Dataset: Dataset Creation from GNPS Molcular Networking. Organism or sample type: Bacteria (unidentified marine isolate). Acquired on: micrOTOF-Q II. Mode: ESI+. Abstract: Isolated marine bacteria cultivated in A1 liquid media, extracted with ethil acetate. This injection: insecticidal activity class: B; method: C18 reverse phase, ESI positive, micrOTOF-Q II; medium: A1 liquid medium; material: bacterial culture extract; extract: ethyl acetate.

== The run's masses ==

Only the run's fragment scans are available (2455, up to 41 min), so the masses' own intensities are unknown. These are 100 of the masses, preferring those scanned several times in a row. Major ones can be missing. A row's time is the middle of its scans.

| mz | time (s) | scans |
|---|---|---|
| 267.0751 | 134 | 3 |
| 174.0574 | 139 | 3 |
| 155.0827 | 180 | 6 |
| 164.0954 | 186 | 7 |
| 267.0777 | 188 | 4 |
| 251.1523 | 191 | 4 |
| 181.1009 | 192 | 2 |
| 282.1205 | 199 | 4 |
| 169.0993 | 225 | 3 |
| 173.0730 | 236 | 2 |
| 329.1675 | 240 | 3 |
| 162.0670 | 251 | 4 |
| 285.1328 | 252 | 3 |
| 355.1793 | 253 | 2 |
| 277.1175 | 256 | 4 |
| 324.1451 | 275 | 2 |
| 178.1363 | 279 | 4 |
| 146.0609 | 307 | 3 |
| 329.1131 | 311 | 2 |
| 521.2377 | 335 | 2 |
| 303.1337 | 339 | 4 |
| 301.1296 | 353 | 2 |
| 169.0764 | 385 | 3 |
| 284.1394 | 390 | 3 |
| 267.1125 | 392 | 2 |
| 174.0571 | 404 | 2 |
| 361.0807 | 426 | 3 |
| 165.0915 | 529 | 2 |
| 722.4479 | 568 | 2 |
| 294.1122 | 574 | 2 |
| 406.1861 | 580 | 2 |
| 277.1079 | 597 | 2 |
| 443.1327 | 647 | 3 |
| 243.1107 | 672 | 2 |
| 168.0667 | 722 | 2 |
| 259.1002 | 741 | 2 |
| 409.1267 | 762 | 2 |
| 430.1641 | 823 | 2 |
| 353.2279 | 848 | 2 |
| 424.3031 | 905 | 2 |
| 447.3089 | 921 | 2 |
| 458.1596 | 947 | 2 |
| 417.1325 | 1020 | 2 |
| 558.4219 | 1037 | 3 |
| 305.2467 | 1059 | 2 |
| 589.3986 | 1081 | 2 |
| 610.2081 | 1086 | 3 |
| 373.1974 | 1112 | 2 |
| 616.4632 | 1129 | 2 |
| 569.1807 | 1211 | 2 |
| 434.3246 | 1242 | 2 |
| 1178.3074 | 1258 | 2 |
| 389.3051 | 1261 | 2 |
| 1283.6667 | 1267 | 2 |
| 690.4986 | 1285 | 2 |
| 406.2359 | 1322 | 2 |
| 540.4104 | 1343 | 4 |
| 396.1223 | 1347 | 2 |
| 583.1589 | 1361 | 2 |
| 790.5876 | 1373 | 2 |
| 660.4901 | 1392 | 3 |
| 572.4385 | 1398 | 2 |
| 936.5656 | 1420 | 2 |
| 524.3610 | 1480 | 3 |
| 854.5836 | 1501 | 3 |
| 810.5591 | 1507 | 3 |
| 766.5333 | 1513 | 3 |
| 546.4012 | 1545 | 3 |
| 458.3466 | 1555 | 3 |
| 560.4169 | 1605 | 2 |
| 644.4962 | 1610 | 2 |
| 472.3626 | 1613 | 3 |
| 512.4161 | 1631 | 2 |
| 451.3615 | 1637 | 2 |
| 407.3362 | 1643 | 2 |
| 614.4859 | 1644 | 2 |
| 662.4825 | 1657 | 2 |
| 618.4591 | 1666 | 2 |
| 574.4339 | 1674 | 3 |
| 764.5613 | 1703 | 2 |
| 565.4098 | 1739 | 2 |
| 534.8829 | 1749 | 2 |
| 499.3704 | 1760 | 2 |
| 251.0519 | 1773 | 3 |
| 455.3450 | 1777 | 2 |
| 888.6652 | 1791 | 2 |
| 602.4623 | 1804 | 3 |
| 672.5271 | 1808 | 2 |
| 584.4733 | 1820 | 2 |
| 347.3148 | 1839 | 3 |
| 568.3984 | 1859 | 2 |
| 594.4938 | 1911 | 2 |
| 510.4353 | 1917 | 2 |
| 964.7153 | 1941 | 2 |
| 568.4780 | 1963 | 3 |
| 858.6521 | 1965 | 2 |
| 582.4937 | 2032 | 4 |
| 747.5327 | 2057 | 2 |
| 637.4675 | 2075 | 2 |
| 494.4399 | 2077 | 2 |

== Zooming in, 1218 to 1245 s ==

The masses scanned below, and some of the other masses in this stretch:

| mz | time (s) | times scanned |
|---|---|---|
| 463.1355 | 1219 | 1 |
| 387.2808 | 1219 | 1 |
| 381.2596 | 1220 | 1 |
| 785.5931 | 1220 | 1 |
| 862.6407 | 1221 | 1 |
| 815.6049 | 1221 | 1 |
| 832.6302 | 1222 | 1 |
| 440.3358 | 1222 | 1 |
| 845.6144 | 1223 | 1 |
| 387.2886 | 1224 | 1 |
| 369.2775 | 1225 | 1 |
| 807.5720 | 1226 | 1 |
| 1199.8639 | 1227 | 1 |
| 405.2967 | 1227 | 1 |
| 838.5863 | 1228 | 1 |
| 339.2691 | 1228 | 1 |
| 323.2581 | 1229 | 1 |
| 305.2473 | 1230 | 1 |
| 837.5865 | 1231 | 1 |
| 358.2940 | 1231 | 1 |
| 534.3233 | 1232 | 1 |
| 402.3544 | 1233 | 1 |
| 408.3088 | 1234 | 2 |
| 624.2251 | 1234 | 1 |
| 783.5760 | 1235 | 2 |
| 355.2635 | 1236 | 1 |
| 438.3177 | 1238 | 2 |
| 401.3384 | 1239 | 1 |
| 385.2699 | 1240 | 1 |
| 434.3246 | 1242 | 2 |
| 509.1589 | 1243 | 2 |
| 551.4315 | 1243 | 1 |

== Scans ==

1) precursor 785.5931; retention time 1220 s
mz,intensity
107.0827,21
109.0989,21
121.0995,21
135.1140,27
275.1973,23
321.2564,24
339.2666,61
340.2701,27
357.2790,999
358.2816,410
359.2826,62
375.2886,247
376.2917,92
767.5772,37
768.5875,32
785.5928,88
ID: Composition C48H81O8+; not identified further. Estimated probability 1.00. Class: Steroids and steroid derivatives.
Assigned peaks:
m/z 785.5928 C48H81O8+ (precursor)
m/z 375.2886 C24H39O3+
m/z 357.2790 C24H37O2+
m/z 339.2666 C24H35O+

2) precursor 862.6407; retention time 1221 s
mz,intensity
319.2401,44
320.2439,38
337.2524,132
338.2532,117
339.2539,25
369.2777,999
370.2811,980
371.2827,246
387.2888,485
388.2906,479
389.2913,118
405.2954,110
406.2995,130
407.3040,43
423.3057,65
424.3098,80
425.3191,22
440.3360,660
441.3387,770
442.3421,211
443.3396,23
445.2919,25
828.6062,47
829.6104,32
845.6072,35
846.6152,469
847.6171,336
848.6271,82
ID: Composition C50H88NO10+; not identified further. Another ion of the same compound would help confirm this. Estimated probability 0.96.
Assigned peaks:
m/z 848.6271 C49H86NO10+ loss of CH2
m/z 440.3360 C25H46NO5+
m/z 405.2954 C25H41O4+
m/z 387.2888 C25H39O3+
m/z 369.2777 C25H37O2+
m/z 338.2532 C16H36NO6+
m/z 337.2524 C24H33O+
m/z 319.2401 C24H31+

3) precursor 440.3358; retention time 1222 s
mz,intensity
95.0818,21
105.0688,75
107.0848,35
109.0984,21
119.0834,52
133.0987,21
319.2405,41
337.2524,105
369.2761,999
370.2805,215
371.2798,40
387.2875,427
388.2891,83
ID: Ion C25H46NO5+, likely [M+NH4]+ of C25H42O5; structure open. Estimated probability 0.97. Class: Steroids and steroid derivatives.
Assigned peaks:
m/z 387.2875 C25H39O3+ loss of 2 H2O + NH3
m/z 369.2761 C25H37O2+
m/z 337.2524 C24H33O+
m/z 119.0834 C9H11+
m/z 105.0688 C8H9+
Chance of each structure for C25H42O5 [M+NH4]+:
0.07 Homocholic acid, CC(CCCC(=O)O)C1CCC2C3C(O)CC4CC(O)CCC4(C)C3CC(O)C12C
0.06 7-Methyl-cholic acid, CC(CCC(=O)O)C1CCC2C3C(CC(O)C12C)C1(C)CCC(O)CC1CC3(C)O
0.06 Cholic Acid, Methyl Ester, COC(=O)CCC(C)C1CCC2C3C(O)CC4CC(O)CCC4(C)C3CC(O)C12C
0.04 COC(=O)CCC(C)C1CC(O)C2C3C(O)CC4CC(O)CCC4(C)C3CCC12C
0.77 something else

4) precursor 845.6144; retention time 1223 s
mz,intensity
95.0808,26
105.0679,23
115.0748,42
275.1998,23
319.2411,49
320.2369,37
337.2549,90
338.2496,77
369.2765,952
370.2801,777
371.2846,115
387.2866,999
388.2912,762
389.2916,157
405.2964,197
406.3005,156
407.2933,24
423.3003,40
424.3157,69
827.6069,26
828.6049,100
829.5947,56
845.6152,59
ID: Appears at about the same time as scan 3, and the two masses fit one molecule, C25H42O5, as [M+NH4]+ there and [2M+H]+ here. That would make the ion C50H85O10+.
Assigned peaks:
m/z 845.6152 C50H85O10+ (precursor)
m/z 405.2964 C25H41O4+
m/z 387.2866 C25H39O3+
m/z 369.2765 C25H37O2+
m/z 337.2549 C17H37O6+
m/z 319.2411 C24H31+
m/z 115.0748 C6H11O2+

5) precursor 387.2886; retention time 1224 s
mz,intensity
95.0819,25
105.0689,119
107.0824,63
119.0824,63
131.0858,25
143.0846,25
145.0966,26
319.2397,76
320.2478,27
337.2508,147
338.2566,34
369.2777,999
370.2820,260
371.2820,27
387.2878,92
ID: Appears at about the same time as scan 3, and the two masses fit one molecule, C25H42O5, as [M+NH4]+ there and [M+H-2H2O]+ here. That would make the ion C25H39O3+.
Assigned peaks:
m/z 387.2878 C25H39O3+ (precursor)
m/z 369.2777 C25H37O2+ loss of H2O
m/z 337.2508 C24H33O+
m/z 319.2397 C24H31+
m/z 105.0689 C8H9+

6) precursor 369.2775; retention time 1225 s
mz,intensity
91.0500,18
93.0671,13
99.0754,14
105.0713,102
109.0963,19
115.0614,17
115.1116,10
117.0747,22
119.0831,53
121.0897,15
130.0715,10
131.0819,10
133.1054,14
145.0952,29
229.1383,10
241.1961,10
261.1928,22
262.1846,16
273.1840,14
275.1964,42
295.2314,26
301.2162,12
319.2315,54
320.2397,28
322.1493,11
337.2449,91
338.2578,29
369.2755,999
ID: Tentative composition C25H37O2+. Another ion of the same compound would help confirm this.

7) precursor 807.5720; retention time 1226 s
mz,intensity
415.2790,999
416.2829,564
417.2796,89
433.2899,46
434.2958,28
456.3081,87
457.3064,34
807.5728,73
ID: Composition C48H80NaO8+; not identified further. Estimated probability 0.97. Class: Steroids and steroid derivatives.

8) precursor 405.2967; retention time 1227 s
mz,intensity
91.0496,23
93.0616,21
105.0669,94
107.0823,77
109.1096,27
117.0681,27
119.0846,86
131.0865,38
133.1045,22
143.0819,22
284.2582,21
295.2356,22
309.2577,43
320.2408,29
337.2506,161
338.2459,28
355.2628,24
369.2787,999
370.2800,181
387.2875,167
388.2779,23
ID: No formula scored well. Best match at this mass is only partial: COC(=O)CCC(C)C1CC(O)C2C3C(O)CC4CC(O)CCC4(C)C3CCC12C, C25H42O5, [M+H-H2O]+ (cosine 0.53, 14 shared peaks).

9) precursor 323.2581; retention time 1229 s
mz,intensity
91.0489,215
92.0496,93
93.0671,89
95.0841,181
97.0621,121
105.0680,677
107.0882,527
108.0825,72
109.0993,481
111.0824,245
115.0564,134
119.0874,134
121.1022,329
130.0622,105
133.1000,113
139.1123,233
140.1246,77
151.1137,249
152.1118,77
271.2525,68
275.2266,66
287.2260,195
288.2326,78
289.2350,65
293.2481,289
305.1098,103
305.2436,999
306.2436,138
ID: Composition C20H35O3+; not identified further. Estimated probability 0.98.
Assigned peaks:
m/z 305.2436 C20H33O2+ loss of H2O
m/z 293.2481 C19H33O2+ loss of CH2O
m/z 139.1123 C9H15O+
m/z 133.1000 C10H13+
m/z 121.1022 C9H13+
m/z 109.0993 C8H13+
m/z 105.0680 C8H9+
m/z 95.0841 C7H11+

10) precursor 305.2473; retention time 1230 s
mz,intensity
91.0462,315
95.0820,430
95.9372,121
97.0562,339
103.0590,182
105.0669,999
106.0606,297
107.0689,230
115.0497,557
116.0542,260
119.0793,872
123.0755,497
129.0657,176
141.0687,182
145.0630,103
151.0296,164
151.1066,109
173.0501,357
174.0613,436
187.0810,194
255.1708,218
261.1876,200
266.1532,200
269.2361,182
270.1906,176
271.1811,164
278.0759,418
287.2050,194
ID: Composition C20H33O2+; not identified further. Another ion of the same compound would help confirm this. Much of the strong signal is not assigned to this ion.

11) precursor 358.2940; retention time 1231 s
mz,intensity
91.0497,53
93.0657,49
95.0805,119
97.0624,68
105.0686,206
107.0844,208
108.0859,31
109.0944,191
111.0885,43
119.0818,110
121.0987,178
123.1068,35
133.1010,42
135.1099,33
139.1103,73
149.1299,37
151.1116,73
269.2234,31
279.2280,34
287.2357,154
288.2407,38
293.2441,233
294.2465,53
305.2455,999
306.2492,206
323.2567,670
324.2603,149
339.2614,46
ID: Ion C20H40NO4+, likely [M+NH4]+ of C20H36O4; structure open. Estimated probability 0.87.
Assigned peaks:
m/z 323.2567 C20H35O3+ loss of H2O + NH3
m/z 305.2455 C20H33O2+ loss of 2 H2O + NH3
m/z 293.2441 C19H33O2+
m/z 287.2357 C20H31O+
m/z 151.1116 C10H15O+
m/z 139.1103 C9H15O+
m/z 133.1010 C10H13+
m/z 107.0844 C8H11+
m/z 105.0686 C8H9+

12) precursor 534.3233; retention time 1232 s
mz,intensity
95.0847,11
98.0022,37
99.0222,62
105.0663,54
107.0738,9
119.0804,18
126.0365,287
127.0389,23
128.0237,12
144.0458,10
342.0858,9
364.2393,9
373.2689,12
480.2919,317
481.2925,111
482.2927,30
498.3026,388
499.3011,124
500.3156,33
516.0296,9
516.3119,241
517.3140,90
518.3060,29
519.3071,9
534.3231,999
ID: Tentative composition C30H48NO5S+. Estimated probability 0.58.
Assigned peaks:
m/z 534.3231 C30H48NO5S+ (precursor)
m/z 516.3119 C30H46NO4S+ loss of H2O
m/z 498.3026 C30H44NO3S+ loss of 2 H2O
m/z 482.2927 C26H44NO5S+ loss of C4H4
m/z 480.2919 C30H42NO2S+ loss of 3 H2O
m/z 126.0365 C6H8NS+
Chance of each structure for C30H47NO5S [M+H]+:
0.15 Cc1ncsc1CCOC(=O)CCC(C)C1CCC2C3C(O)CC4CC(O)CCC4(C)C3CC(O)C12C (in silico)
0.85 something else

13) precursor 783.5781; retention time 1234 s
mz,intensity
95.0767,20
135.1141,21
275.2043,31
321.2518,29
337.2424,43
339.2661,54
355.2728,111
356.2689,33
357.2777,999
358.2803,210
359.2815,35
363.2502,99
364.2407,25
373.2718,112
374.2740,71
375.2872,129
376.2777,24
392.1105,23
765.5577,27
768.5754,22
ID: [M+H]+ of C48H78O8; a weak lead is CC(CCC(=O)O)C1CCC2C3C(O)CC4CC(OC(=O)CCC(C)C5CCC6C7C(O)CC8CC(O)CCC8(C)C7CC(O)C56C)CCC4(C)C3CCC12C or something close to it. Estimated probability 0.50.
Assigned peaks:
m/z 375.2872 C24H39O3+
m/z 373.2718 C24H37O3+
m/z 363.2502 C22H35O4+
m/z 357.2777 C24H37O2+
m/z 339.2661 C24H35O+
Chance of each structure for C48H78O8 [M+H]+:
0.38 CC(CCC(=O)O)C1CCC2C3C(O)CC4CC(OC(=O)CCC(C)C5CCC6C7C(O)CC8CC(O)CCC8(C)C7CC(O)C56C)CCC4(C)C3CCC12C
0.10 CC(CCC(=O)OC1CCC2(C)C(C1)CC(O)C1C2CC(O)C2(C)C(C(C)CCC(=O)O)CCC12)C1CCC2C3CCC4CC(O)CCC4(C)C3CC(O)C12C
0.07 CC(CCC(=O)OC1CCC2(C)C(C1)CC(O)C1C2CC(O)C2(C)C(C(C)CCC(=O)O)CCC12)C1CCC2C3C(O)CC4CC(O)CCC4(C)C3CCC12C
0.45 something else

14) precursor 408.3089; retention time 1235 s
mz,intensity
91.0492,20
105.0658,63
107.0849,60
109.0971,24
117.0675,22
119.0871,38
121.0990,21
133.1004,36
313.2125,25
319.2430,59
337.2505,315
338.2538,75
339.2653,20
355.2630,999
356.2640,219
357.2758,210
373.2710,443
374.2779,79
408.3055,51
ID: Ion C24H42NO4+, likely [M+NH4]+ of C24H38O4; structure open. Estimated probability 0.99. Class: Steroids and steroid derivatives.
Assigned peaks:
m/z 408.3055 C24H42NO4+ (precursor)
m/z 373.2710 C24H37O3+ loss of H2O + NH3
m/z 355.2630 C24H35O2+ loss of 2 H2O + NH3
m/z 337.2505 C24H33O+
m/z 319.2430 C24H31+
m/z 107.0849 C8H11+

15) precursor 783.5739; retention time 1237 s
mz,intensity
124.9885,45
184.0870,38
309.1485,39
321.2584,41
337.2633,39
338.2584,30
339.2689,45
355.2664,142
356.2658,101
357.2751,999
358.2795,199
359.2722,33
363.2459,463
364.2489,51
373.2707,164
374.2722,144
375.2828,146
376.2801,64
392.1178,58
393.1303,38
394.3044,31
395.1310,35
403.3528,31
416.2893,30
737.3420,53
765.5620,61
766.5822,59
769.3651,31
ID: Ion C48H79O8+, likely [M+H]+ of C48H78O8; structure open. Estimated probability 0.81. Class: Steroids and steroid derivatives.
Assigned peaks:
m/z 765.5620 C48H77O7+ loss of H2O
m/z 373.2707 C24H37O3+
m/z 357.2751 C24H37O2+
m/z 339.2689 C24H35O+
m/z 321.2584 C24H33+
Chance of each structure for C48H78O8 [M+H]+:
0.21 CC(CCC(=O)OC1CCC2(C)C(C1)CC(O)C1C2CC(O)C2(C)C(C(C)CCC(=O)O)CCC12)C1CCC2C3CCC4CC(O)CCC4(C)C3CC(O)C12C
0.17 CC(CCC(=O)OC1CCC2(C)C(C1)CC(O)C1C2CC(O)C2(C)C(C(C)CCC(=O)O)CCC12)C1CCC2C3C(O)CC4CC(O)CCC4(C)C3CCC12C
0.16 CC(CCC(=O)O)C1CCC2C3C(O)CC4CC(OC(=O)CCC(C)C5CCC6C7C(O)CC8CC(O)CCC8(C)C7CC(O)C56C)CCC4(C)C3CCC12C
0.46 something else

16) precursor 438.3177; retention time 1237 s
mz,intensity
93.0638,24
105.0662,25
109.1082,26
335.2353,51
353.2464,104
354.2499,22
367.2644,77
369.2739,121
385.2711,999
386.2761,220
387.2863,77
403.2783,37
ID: Tentatively COC(=O)CCC(C)C1CCC2C3C(O)CC4CC(=O)CCC4(C)C3CC(O)C12C (C25H40O5, [M+NH4]+). Estimated probability 0.52. Class: Steroids and steroid derivatives.
Assigned peaks:
m/z 385.2711 C25H37O3+ loss of 2 H2O + NH3
m/z 367.2644 C25H35O2+
m/z 353.2464 C24H33O2+
m/z 335.2353 C24H31O+
Chance of each structure for C25H40O5 [M+NH4]+:
0.52 COC(=O)CCC(C)C1CCC2C3C(O)CC4CC(=O)CCC4(C)C3CC(O)C12C
0.48 something else

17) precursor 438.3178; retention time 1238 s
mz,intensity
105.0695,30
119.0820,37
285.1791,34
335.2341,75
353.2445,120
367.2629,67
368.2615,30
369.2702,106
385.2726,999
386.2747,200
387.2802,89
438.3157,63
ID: Tentatively COC(=O)CCC(C)C1CCC2C3C(O)CC4CC(=O)CCC4(C)C3CC(O)C12C (C25H40O5, [M+NH4]+). Estimated probability 0.53. Class: Steroids and steroid derivatives.
Assigned peaks:
m/z 438.3157 C25H44NO5+ (precursor)
m/z 385.2726 C25H37O3+ loss of 2 H2O + NH3
m/z 367.2629 C25H35O2+
m/z 353.2445 C24H33O2+
m/z 335.2341 C24H31O+
Chance of each structure for C25H40O5 [M+NH4]+:
0.53 COC(=O)CCC(C)C1CCC2C3C(O)CC4CC(=O)CCC4(C)C3CC(O)C12C
0.47 something else

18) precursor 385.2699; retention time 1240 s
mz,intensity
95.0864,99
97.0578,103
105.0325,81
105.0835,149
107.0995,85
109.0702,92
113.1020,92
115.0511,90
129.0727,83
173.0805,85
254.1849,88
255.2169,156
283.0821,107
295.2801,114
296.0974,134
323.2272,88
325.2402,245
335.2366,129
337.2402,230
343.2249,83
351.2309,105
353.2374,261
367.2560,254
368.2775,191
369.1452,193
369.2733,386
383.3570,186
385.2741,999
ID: Precursor loses H2O to 367.2560. By mass alone: 95.0864 C7H11+. No formula scored well. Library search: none.

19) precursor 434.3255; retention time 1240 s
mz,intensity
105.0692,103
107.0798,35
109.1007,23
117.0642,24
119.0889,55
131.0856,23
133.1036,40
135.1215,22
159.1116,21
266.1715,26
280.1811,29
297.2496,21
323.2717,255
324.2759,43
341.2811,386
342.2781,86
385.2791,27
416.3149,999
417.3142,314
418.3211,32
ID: Glycolithocholic acid, CC(CCC(=O)NCC(=O)O)C1CCC2C3CCC4CC(O)CCC4(C)C3CCC12C or a close isomer (C26H43NO4, [M+H]+). Estimated probability 0.91. Class: Steroids and steroid derivatives.
Assigned peaks:
m/z 416.3149 C26H42NO3+ loss of H2O
m/z 342.2781 C23H36NO+ loss of C3H8O3
m/z 341.2811 C24H37O+ loss of C2H7NO3
m/z 323.2717 C24H35+
m/z 105.0692 C8H9+
Chance of each structure for C26H43NO4 [M+H]+:
0.43 Glycolithocholic acid, CC(CCC(=O)NCC(=O)O)C1CCC2C3CCC4CC(O)CCC4(C)C3CCC12C
0.57 something else

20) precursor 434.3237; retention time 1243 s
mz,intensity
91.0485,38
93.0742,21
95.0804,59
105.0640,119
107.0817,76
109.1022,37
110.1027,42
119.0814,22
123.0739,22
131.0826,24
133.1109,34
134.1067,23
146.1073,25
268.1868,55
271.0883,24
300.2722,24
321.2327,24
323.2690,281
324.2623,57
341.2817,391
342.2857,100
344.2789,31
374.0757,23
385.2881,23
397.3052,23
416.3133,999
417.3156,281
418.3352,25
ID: Glycolithocholic acid, CC(CCC(=O)NCC(=O)O)C1CCC2C3CCC4CC(O)CCC4(C)C3CCC12C or a close isomer (C26H43NO4, [M+H]+). Estimated probability 0.90. Class: Steroids and steroid derivatives.
Assigned peaks:
m/z 416.3133 C26H42NO3+ loss of H2O
m/z 341.2817 C24H37O+ loss of C2H7NO3
m/z 323.2690 C24H35+
m/z 268.1868 C15H26NO3+
Chance of each structure for C26H43NO4 [M+H]+:
0.42 Glycolithocholic acid, CC(CCC(=O)NCC(=O)O)C1CCC2C3CCC4CC(O)CCC4(C)C3CCC12C
0.58 something else

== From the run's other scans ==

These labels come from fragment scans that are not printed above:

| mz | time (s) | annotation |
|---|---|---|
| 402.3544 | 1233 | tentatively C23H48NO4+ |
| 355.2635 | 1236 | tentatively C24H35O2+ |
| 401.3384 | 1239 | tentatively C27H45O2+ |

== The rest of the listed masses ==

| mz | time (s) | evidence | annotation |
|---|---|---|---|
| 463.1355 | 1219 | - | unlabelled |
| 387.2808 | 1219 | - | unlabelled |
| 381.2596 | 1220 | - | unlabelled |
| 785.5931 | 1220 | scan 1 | C48H81O8+ |
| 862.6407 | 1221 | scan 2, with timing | probably [2M+NH4]+ of the molecule that gives 440.3358 (C25H42O5) |
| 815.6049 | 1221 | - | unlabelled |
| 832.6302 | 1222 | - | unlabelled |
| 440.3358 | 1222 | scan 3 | probably C25H42O5 [M+NH4]+ |
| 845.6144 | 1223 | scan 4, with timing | probably [2M+H]+ of the molecule that gives 440.3358 (C25H42O5) |
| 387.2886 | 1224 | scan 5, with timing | probably [M+H-2H2O]+ of the molecule that gives 440.3358 (C25H42O5) |
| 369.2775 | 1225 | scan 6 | tentatively C25H37O2+ |
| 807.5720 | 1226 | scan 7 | C48H80NaO8+ |
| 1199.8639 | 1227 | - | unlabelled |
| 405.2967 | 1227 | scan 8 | unlabelled |
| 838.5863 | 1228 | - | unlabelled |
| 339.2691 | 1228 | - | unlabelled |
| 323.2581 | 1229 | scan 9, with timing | probably [M+H-H2O]+ of the molecule that gives 358.2940 (C20H36O4) |
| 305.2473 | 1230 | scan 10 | probably C20H33O2+ (the spectrum may be mixed) |
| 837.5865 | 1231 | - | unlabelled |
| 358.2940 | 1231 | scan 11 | probably C20H36O4 [M+NH4]+ |
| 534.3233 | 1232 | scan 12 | tentatively C30H48NO5S+ |
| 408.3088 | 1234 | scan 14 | probably C24H38O4 [M+NH4]+ |
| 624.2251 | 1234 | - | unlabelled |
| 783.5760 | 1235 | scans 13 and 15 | tentatively CC(CCC(=O)O)C1CCC2C3C(O)CC4CC(OC(=O)CCC(C)C5CCC6C7C(O)CC8CC(O)CCC8(C)C7CC(O)C56C)CCC4(C)C3CCC12C or an isomer, C48H78O8 [M+H]+ |
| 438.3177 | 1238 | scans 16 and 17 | tentatively COC(=O)CCC(C)C1CCC2C3C(O)CC4CC(=O)CCC4(C)C3CC(O)C12C, C25H40O5 [M+NH4]+ |
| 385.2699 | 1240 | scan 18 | unlabelled |
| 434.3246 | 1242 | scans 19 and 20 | Glycolithocholic acid or an isomer, C26H43NO4 [M+H]+ |
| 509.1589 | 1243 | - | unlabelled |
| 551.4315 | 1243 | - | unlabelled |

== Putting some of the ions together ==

- At 1222 s, 4 masses probably come from one molecule, C25H42O5: 440.3358 [M+NH4]+, 387.2886 [M+H-2H2O]+, 845.6144 [2M+H]+ and 862.6407 [2M+NH4]+.
- At 1231 s, 2 masses probably come from one molecule, C20H36O4: 358.2940 [M+NH4]+ and 323.2581 [M+H-H2O]+.